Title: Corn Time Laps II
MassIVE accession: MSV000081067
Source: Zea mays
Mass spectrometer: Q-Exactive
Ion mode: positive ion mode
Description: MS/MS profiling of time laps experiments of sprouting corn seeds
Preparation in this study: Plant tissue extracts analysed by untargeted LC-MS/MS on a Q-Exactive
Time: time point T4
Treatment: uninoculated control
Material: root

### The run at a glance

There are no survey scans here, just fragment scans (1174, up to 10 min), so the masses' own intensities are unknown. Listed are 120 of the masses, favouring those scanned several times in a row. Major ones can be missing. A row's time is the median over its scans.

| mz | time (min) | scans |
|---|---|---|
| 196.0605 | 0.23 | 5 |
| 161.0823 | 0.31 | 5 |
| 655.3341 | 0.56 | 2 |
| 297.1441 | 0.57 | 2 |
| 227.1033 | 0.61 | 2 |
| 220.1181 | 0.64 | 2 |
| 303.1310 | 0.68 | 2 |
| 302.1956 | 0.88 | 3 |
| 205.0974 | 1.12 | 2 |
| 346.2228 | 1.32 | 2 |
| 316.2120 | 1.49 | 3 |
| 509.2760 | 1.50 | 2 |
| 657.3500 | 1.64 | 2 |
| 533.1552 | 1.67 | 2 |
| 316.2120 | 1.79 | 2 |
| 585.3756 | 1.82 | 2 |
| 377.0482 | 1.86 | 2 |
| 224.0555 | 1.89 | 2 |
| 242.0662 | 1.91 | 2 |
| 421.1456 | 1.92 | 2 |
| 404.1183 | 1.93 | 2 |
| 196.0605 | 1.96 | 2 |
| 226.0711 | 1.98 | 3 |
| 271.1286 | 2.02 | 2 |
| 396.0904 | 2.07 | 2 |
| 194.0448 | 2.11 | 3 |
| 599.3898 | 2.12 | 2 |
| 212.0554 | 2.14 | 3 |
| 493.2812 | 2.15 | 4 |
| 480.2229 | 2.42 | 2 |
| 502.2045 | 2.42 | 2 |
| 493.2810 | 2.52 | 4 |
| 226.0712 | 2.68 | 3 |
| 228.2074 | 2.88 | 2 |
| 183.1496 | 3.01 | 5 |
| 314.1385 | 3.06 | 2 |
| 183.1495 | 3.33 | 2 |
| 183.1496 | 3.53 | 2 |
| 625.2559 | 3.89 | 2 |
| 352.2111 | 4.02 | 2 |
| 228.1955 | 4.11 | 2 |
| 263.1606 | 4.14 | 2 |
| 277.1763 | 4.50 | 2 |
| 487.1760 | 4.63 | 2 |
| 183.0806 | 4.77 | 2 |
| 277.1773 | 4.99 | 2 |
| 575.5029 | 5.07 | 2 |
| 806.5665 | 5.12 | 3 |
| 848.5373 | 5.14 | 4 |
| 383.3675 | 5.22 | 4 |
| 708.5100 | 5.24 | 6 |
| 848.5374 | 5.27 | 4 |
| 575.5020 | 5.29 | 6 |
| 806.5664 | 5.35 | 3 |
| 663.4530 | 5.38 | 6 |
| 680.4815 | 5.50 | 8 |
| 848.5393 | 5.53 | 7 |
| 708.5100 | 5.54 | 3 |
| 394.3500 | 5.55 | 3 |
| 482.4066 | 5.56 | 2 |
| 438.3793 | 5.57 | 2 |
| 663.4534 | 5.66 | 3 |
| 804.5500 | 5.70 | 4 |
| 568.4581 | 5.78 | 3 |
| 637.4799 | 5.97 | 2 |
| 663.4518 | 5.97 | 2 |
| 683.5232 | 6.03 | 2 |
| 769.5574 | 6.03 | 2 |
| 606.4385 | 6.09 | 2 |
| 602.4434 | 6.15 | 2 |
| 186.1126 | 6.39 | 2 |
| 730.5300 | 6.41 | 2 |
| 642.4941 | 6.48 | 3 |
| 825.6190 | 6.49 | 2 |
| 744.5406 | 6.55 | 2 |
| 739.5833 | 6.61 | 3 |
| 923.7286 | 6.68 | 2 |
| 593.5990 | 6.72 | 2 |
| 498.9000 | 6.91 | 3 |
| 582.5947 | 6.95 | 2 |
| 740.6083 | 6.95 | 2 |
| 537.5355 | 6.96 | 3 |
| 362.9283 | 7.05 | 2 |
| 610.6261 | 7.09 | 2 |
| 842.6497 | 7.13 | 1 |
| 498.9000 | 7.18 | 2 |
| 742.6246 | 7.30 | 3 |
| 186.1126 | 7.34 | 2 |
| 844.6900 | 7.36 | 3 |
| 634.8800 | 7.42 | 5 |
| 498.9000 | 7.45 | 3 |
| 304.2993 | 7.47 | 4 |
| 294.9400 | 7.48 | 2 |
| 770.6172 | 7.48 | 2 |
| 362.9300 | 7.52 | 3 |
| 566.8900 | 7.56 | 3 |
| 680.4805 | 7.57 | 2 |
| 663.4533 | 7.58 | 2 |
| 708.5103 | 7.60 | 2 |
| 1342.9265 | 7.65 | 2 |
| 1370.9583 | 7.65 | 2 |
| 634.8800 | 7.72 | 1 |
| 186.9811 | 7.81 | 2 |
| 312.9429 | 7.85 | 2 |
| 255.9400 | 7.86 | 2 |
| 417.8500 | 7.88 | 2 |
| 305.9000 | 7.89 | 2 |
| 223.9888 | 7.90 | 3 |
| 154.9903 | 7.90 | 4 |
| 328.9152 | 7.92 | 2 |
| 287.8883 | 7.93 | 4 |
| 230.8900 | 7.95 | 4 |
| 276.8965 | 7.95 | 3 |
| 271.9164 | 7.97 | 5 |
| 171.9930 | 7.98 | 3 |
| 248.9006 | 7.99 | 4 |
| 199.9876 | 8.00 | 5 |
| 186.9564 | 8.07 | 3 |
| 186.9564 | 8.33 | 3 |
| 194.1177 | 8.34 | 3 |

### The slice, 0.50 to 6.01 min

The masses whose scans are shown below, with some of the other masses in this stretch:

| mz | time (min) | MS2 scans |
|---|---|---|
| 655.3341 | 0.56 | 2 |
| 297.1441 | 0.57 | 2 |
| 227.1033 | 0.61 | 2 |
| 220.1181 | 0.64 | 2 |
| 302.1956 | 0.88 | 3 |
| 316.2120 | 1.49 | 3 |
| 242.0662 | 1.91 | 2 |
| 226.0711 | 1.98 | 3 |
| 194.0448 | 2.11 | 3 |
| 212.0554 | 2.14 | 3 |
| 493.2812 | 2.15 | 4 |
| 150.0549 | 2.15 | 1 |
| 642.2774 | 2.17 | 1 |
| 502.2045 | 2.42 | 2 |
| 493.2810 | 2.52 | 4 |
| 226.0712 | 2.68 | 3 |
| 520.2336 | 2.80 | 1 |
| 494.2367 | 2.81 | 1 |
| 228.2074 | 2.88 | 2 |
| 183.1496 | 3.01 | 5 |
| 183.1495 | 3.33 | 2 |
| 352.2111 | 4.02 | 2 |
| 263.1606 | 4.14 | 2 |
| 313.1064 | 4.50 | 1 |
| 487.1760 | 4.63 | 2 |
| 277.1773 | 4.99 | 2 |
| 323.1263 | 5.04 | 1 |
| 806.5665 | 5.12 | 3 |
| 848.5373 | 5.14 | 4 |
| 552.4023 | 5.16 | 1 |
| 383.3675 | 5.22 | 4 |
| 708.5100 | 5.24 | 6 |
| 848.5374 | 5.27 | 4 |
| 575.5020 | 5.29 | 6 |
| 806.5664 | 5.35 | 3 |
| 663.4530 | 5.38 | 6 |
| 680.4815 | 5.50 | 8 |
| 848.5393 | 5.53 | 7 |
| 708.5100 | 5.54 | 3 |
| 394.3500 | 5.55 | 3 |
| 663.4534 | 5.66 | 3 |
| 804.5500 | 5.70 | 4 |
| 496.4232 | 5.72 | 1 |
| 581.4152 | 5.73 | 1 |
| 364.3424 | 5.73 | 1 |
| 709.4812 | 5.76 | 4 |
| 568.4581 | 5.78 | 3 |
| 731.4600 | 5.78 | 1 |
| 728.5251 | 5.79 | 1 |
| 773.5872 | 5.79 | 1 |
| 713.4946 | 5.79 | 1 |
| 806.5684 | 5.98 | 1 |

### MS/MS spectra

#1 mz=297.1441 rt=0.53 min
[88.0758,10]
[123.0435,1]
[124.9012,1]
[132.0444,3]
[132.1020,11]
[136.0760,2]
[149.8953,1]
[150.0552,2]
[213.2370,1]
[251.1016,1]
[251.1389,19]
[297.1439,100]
Best formula C14H20N2O5 as [M+H]+; not identified further.
Peak assignments: 88.0758 = C4H10NO+; 123.0435 = C7H7O2+; 132.0444 = C8H6NO+; 132.1020 = C6H14NO2+; 136.0760 = C8H10NO+; 150.0552 = C8H8NO2+; 251.1016 = C12H15N2O4+; 251.1389 = C13H19N2O3+; 297.1439 = precursor

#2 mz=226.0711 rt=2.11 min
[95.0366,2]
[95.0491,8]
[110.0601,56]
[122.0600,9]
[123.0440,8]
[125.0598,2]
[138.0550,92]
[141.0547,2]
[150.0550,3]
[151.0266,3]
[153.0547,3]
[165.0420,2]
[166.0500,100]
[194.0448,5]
Formula C10H11NO5, ion [M+H]+. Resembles HDMBOA (COc1ccc2c(c1)OC(O)C(=O)N2OC) but not peak for peak; possibly an isomer. Compound class: Organoheterocyclic compounds > Benzoxazines.
Peak assignments: 110.0601 = C6H8NO+; 122.0600 = C7H8NO+; 138.0550 = C7H8NO2+; 150.0550 = C8H8NO2+; 166.0500 = C8H8NO3+

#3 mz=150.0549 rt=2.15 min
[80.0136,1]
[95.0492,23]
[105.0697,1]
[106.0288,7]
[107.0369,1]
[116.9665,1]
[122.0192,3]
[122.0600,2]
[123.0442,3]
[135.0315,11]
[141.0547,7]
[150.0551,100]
The ion is C8H8NO2+.
Peak assignments: 95.0492 = C6H7O+; 106.0288 = C6H4NO+; 122.0600 = C7H8NO+; 123.0442 = C7H7O2+; 135.0315 = C7H5NO2+•; 150.0551 = precursor

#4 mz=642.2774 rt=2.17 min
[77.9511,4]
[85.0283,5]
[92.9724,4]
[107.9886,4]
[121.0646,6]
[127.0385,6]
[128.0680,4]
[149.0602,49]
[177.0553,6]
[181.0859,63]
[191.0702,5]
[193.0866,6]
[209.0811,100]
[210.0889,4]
C30H44NO14+; most likely C30H40O14 as [M+NH4]+. No structure assigned.
Peak assignments: 85.0283 = C4H5O2+; 121.0646 = C8H9O+; 127.0385 = C6H7O3+; 149.0602 = C9H9O2+; 177.0553 = C10H9O3+; 181.0859 = C10H13O3+; 191.0702 = C11H11O3+; 193.0866 = C11H13O3+; 209.0811 = C11H13O4+

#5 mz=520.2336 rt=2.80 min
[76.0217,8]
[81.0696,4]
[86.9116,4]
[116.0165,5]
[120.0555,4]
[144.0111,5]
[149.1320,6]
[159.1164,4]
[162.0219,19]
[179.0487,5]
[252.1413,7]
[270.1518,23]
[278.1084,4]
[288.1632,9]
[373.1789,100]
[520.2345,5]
C22H38N3O9S+; most likely C22H37N3O9S as [M+H]+. No structure assigned. Class: Carboxylic acids and derivatives.
Peak assignments: 76.0217 = C2H6NS+; 116.0165 = C4H6NOS+; 120.0555 = C6H6N3+; 144.0111 = C5H6NO2S+; 149.1320 = C11H17+; 159.1164 = C12H15+; 162.0219 = C5H8NO3S+; 252.1413 = C14H22NOS+; 270.1518 = C14H24NO2S+; 288.1632 = C14H26NO3S+; 373.1789 = C17H29N2O5S+; 520.2345 = precursor

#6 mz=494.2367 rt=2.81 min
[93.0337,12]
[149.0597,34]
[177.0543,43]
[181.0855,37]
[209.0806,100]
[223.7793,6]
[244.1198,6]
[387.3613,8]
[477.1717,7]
C25H36NO9+; most likely C25H32O9 as [M+NH4]+. No structure assigned.
Chance of each structure for C25H32O9 [M+NH4]+: COc1cc(C(OC(C)=O)C(C)Oc2c(OC)cc(C=CCO)cc2OC)cc(OC)c1OC, p=0.12; other, p=0.88
Peak assignments: 93.0337 = C6H5O+; 149.0597 = C9H9O2+; 177.0543 = C10H9O3+; 181.0855 = C10H13O3+; 209.0806 = C11H13O4+

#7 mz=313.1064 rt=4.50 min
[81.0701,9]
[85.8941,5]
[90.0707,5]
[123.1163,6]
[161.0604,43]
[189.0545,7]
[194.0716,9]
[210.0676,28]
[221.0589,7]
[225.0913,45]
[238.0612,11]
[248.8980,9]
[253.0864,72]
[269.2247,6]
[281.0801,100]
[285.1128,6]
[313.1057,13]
The ion is C18H17O5+.
Peak assignments: 81.0701 = C6H9+; 161.0604 = C10H9O2+; 189.0545 = C11H9O3+; 210.0676 = C14H10O2+•; 221.0589 = C15H9O2+; 225.0913 = C15H13O2+; 238.0612 = C15H10O3+•; 253.0864 = C16H13O3+; 281.0801 = C17H13O4+; 285.1128 = C17H17O4+; 313.1057 = precursor

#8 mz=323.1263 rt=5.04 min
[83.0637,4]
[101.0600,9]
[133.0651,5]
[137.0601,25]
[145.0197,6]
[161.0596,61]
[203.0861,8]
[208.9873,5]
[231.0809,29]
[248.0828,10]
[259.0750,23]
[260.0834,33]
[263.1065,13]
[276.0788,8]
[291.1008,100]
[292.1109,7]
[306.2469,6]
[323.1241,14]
The ion is C20H19O4+.
Peak assignments: 101.0600 = C5H9O2+; 133.0651 = C9H9O+; 137.0601 = C8H9O2+; 161.0596 = C10H9O2+; 203.0861 = C16H11+; 231.0809 = C17H11O+; 259.0750 = C18H11O2+; 260.0834 = C18H12O2+•; 263.1065 = C18H15O2+; 291.1008 = C19H15O3+; 323.1241 = precursor

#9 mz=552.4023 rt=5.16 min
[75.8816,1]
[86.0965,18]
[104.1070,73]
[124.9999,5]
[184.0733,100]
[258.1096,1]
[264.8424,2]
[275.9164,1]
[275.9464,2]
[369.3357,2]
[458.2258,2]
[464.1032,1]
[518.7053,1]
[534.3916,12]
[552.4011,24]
lysophosphatidylcholine; LPC 20:0; C28H58NO7P; [M+H]+.
Peak assignments: 86.0965 = C5H12N+; 104.1070 = C5H14NO+; 124.9999 = C2H6O4P+; 184.0733 = C5H15NO4P+; 534.3916 = C28H57NO6P+; 552.4011 = precursor

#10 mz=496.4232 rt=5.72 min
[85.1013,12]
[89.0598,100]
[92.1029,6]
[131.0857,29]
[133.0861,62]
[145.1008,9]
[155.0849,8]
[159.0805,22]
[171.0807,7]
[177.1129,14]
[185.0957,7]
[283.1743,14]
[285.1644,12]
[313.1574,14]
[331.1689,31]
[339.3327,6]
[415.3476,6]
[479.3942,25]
C26H58NO7+; most likely C26H54O7 as [M+NH4]+. No structure assigned. A better scan would help confirm this.
Chance of each structure for C26H54O7 [M+NH4]+: 3,6,9,12,15,18-Hexaoxadotriacontan-1-ol, CCCCCCCCCCCCCCOCCOCCOCCOCCOCCOCCO, p=0.25; CCCCCCCCCCCCC(C)OCCOCCOCCOCCOCCOCCO (in silico), p=0.05; other, p=0.70
Peak assignments: 85.1013 = C6H13+; 131.0857 = C10H11+; 145.1008 = C11H13+; 155.0849 = C12H11+; 159.0805 = C11H11O+; 283.1743 = C12H27O7+; 479.3942 = C26H55O7+

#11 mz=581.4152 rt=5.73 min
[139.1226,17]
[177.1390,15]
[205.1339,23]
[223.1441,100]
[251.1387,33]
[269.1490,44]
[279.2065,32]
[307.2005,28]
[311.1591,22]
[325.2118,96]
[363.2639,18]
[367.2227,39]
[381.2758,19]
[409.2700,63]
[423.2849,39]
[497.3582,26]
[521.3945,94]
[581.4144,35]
Mass differences fit C2H4O2 to 521.3945. By mass alone: 139.1226 C8H15N2+. Ranked ion formulas (unconfirmed): C32H57N2O7+ 0.31. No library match.

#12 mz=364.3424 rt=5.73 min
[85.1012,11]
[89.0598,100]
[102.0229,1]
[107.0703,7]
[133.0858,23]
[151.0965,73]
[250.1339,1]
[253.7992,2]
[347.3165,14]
Tentatively 2-[2-(2-tetradecoxyethoxy)ethoxy]ethanol, CCCCCCCCCCCCCCOCCOCCOCCO or a related isomer (C20H42O4, [M+NH4]+). Class: Organooxygen compounds.
Peak assignments: 85.1012 = C6H13+; 107.0703 = C4H11O3+; 151.0965 = C6H15O4+; 347.3165 = C20H43O4+

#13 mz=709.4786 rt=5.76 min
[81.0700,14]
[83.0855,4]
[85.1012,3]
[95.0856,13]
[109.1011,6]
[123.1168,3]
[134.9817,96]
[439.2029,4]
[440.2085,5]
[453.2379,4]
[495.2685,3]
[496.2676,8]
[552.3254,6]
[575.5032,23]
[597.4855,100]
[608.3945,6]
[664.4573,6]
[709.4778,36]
C38H71NaO8P+; most likely C38H71O8P as [M+Na]+. No structure assigned. Class: Glycerophospholipids.
Peak assignments: 81.0700 = C6H9+; 95.0856 = C7H11+; 109.1011 = C8H13+; 134.9817 = CH5NaO4P+; 453.2379 = C22H39NaO6P+; 709.4778 = precursor

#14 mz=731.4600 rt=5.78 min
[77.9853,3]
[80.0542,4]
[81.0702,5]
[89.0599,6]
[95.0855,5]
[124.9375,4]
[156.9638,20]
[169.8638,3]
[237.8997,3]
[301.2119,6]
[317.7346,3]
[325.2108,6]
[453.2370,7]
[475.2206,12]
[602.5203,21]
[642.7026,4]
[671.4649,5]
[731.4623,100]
By mass alone: 95.0855 C7H11+, 89.0599 C4H9O2+, 81.0702 C6H9+. No confident formula. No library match.

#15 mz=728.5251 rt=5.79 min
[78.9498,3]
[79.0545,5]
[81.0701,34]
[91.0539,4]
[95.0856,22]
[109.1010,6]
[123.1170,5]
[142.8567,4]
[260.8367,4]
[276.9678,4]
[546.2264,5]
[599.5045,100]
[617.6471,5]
[M+NH4]+ of C40H71O8P; probably CCCCCC=CCC=CCCCCCCCC(=O)OCC(COP(=O)(O)OC)OC(=O)CCCCCCCC=CCC=CCCCCC or a near isomer.
Peak assignments: 79.0545 = C6H7+; 81.0701 = C6H9+; 95.0856 = C7H11+; 109.1010 = C8H13+; 123.1170 = C9H15+; 599.5045 = C39H67O4+

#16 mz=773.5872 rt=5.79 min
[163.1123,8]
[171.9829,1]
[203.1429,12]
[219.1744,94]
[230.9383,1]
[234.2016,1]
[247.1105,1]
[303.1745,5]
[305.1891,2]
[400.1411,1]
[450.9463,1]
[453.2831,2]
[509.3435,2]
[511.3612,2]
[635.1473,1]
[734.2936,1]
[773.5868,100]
Tentative composition C54H77O3+.
Peak assignments: 163.1123 = C11H15O+; 203.1429 = C14H19O+; 219.1744 = C15H23O+; 303.1745 = C22H23O+; 773.5868 = precursor

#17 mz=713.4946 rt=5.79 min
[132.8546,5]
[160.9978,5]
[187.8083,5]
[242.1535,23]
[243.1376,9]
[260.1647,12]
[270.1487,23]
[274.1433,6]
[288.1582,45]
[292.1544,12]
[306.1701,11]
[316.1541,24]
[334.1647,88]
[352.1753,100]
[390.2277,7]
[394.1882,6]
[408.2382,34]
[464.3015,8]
Ranked ion formulas (unconfirmed): C38H69N2O10+ 0.13. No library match.

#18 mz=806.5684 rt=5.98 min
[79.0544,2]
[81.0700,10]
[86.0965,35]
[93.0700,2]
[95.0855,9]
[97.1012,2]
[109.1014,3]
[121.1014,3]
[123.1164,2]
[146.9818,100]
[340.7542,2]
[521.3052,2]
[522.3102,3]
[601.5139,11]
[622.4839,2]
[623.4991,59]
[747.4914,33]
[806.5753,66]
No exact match. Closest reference: PC 36:4 ([M+Na]+ 804.5514), shifted by +2.0157 (+H2). So [M+Na]+ of C44H82NO8P. Most simply two more hydrogens (a reduced form), position undetermined. The link is tentative.
Peak assignments: 79.0544 = C6H7+; 81.0700 = C6H9+; 86.0965 = C5H12N+; 93.0700 = C7H9+; 95.0855 = C7H11+; 97.1012 = C7H13+; 109.1014 = C8H13+; 121.1014 = C9H13+; 123.1164 = C9H15+; 146.9818 = C2H5NaO4P+; 747.4914 = C41H73NaO8P+; 806.5753 = precursor

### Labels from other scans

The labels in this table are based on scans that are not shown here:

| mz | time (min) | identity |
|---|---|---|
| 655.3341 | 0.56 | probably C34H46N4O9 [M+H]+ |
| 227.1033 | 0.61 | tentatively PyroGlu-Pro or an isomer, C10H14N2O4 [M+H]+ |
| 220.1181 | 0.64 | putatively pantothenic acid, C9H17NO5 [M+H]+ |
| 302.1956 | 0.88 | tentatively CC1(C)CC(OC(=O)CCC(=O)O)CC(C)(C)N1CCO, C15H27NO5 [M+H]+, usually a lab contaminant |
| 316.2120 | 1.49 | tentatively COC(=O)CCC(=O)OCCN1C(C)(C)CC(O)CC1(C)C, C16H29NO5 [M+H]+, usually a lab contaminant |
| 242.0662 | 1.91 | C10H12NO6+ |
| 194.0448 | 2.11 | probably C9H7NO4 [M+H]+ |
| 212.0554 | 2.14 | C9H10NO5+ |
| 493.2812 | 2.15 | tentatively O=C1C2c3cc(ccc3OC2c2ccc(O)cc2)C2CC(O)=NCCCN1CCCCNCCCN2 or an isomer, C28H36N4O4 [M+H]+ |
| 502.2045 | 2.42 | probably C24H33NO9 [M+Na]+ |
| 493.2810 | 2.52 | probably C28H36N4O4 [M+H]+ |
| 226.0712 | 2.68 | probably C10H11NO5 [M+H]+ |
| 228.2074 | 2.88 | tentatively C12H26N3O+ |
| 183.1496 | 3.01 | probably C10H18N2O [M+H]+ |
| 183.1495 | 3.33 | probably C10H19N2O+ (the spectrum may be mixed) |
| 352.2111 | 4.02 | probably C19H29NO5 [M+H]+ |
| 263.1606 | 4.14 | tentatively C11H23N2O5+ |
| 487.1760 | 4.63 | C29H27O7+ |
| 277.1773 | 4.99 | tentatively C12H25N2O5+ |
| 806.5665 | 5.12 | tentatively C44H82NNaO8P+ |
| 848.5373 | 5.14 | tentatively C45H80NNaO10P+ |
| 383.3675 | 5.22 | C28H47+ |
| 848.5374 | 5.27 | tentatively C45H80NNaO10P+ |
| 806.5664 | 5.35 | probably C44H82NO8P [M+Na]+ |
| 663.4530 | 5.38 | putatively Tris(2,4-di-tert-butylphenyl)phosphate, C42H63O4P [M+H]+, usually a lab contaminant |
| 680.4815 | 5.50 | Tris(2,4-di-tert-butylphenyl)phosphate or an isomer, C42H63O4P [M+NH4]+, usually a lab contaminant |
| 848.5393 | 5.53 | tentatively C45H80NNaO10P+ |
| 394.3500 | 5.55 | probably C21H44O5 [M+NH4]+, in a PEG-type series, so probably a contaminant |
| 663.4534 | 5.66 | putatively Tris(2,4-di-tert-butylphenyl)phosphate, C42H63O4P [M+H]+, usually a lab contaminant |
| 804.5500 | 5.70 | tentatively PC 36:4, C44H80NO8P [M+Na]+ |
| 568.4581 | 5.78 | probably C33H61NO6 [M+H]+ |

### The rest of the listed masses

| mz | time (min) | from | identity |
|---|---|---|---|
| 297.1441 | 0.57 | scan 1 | probably C14H20N2O5 [M+H]+ |
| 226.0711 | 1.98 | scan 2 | tentatively HDMBOA or an isomer, C10H11NO5 [M+H]+ |
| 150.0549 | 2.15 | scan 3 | C8H8NO2+ |
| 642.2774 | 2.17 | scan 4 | probably C30H40O14 [M+NH4]+ |
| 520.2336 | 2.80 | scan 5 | probably C22H37N3O9S [M+H]+ |
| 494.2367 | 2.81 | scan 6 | probably C25H32O9 [M+NH4]+ |
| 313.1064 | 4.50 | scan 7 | C18H17O5+ |
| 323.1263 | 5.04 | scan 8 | C20H19O4+ |
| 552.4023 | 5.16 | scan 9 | LPC 20:0, C28H58NO7P [M+H]+ |
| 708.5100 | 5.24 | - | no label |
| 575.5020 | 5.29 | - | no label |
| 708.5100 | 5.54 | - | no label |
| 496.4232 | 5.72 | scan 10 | probably C26H54O7 [M+NH4]+, in a PEG-type series, so probably a contaminant |
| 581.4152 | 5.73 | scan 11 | no label |
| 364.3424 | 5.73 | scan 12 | tentatively 2-[2-(2-tetradecoxyethoxy)ethoxy]ethanol or an isomer, C20H42O4 [M+NH4]+, usually a lab contaminant |
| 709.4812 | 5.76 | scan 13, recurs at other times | probably C38H71O8P [M+Na]+ (perhaps background, or a peak's tail) |
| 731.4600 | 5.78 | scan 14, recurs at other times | no label (perhaps background, or a peak's tail) |
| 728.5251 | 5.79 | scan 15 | likely CCCCCC=CCC=CCCCCCCCC(=O)OCC(COP(=O)(O)OC)OC(=O)CCCCCCCC=CCC=CCCCCC or an isomer, C40H71O8P [M+NH4]+ |
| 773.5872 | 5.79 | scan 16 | tentatively C54H77O3+ |
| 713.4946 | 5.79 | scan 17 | no label |
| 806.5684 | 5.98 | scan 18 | probably C44H82NO8P [M+Na]+ |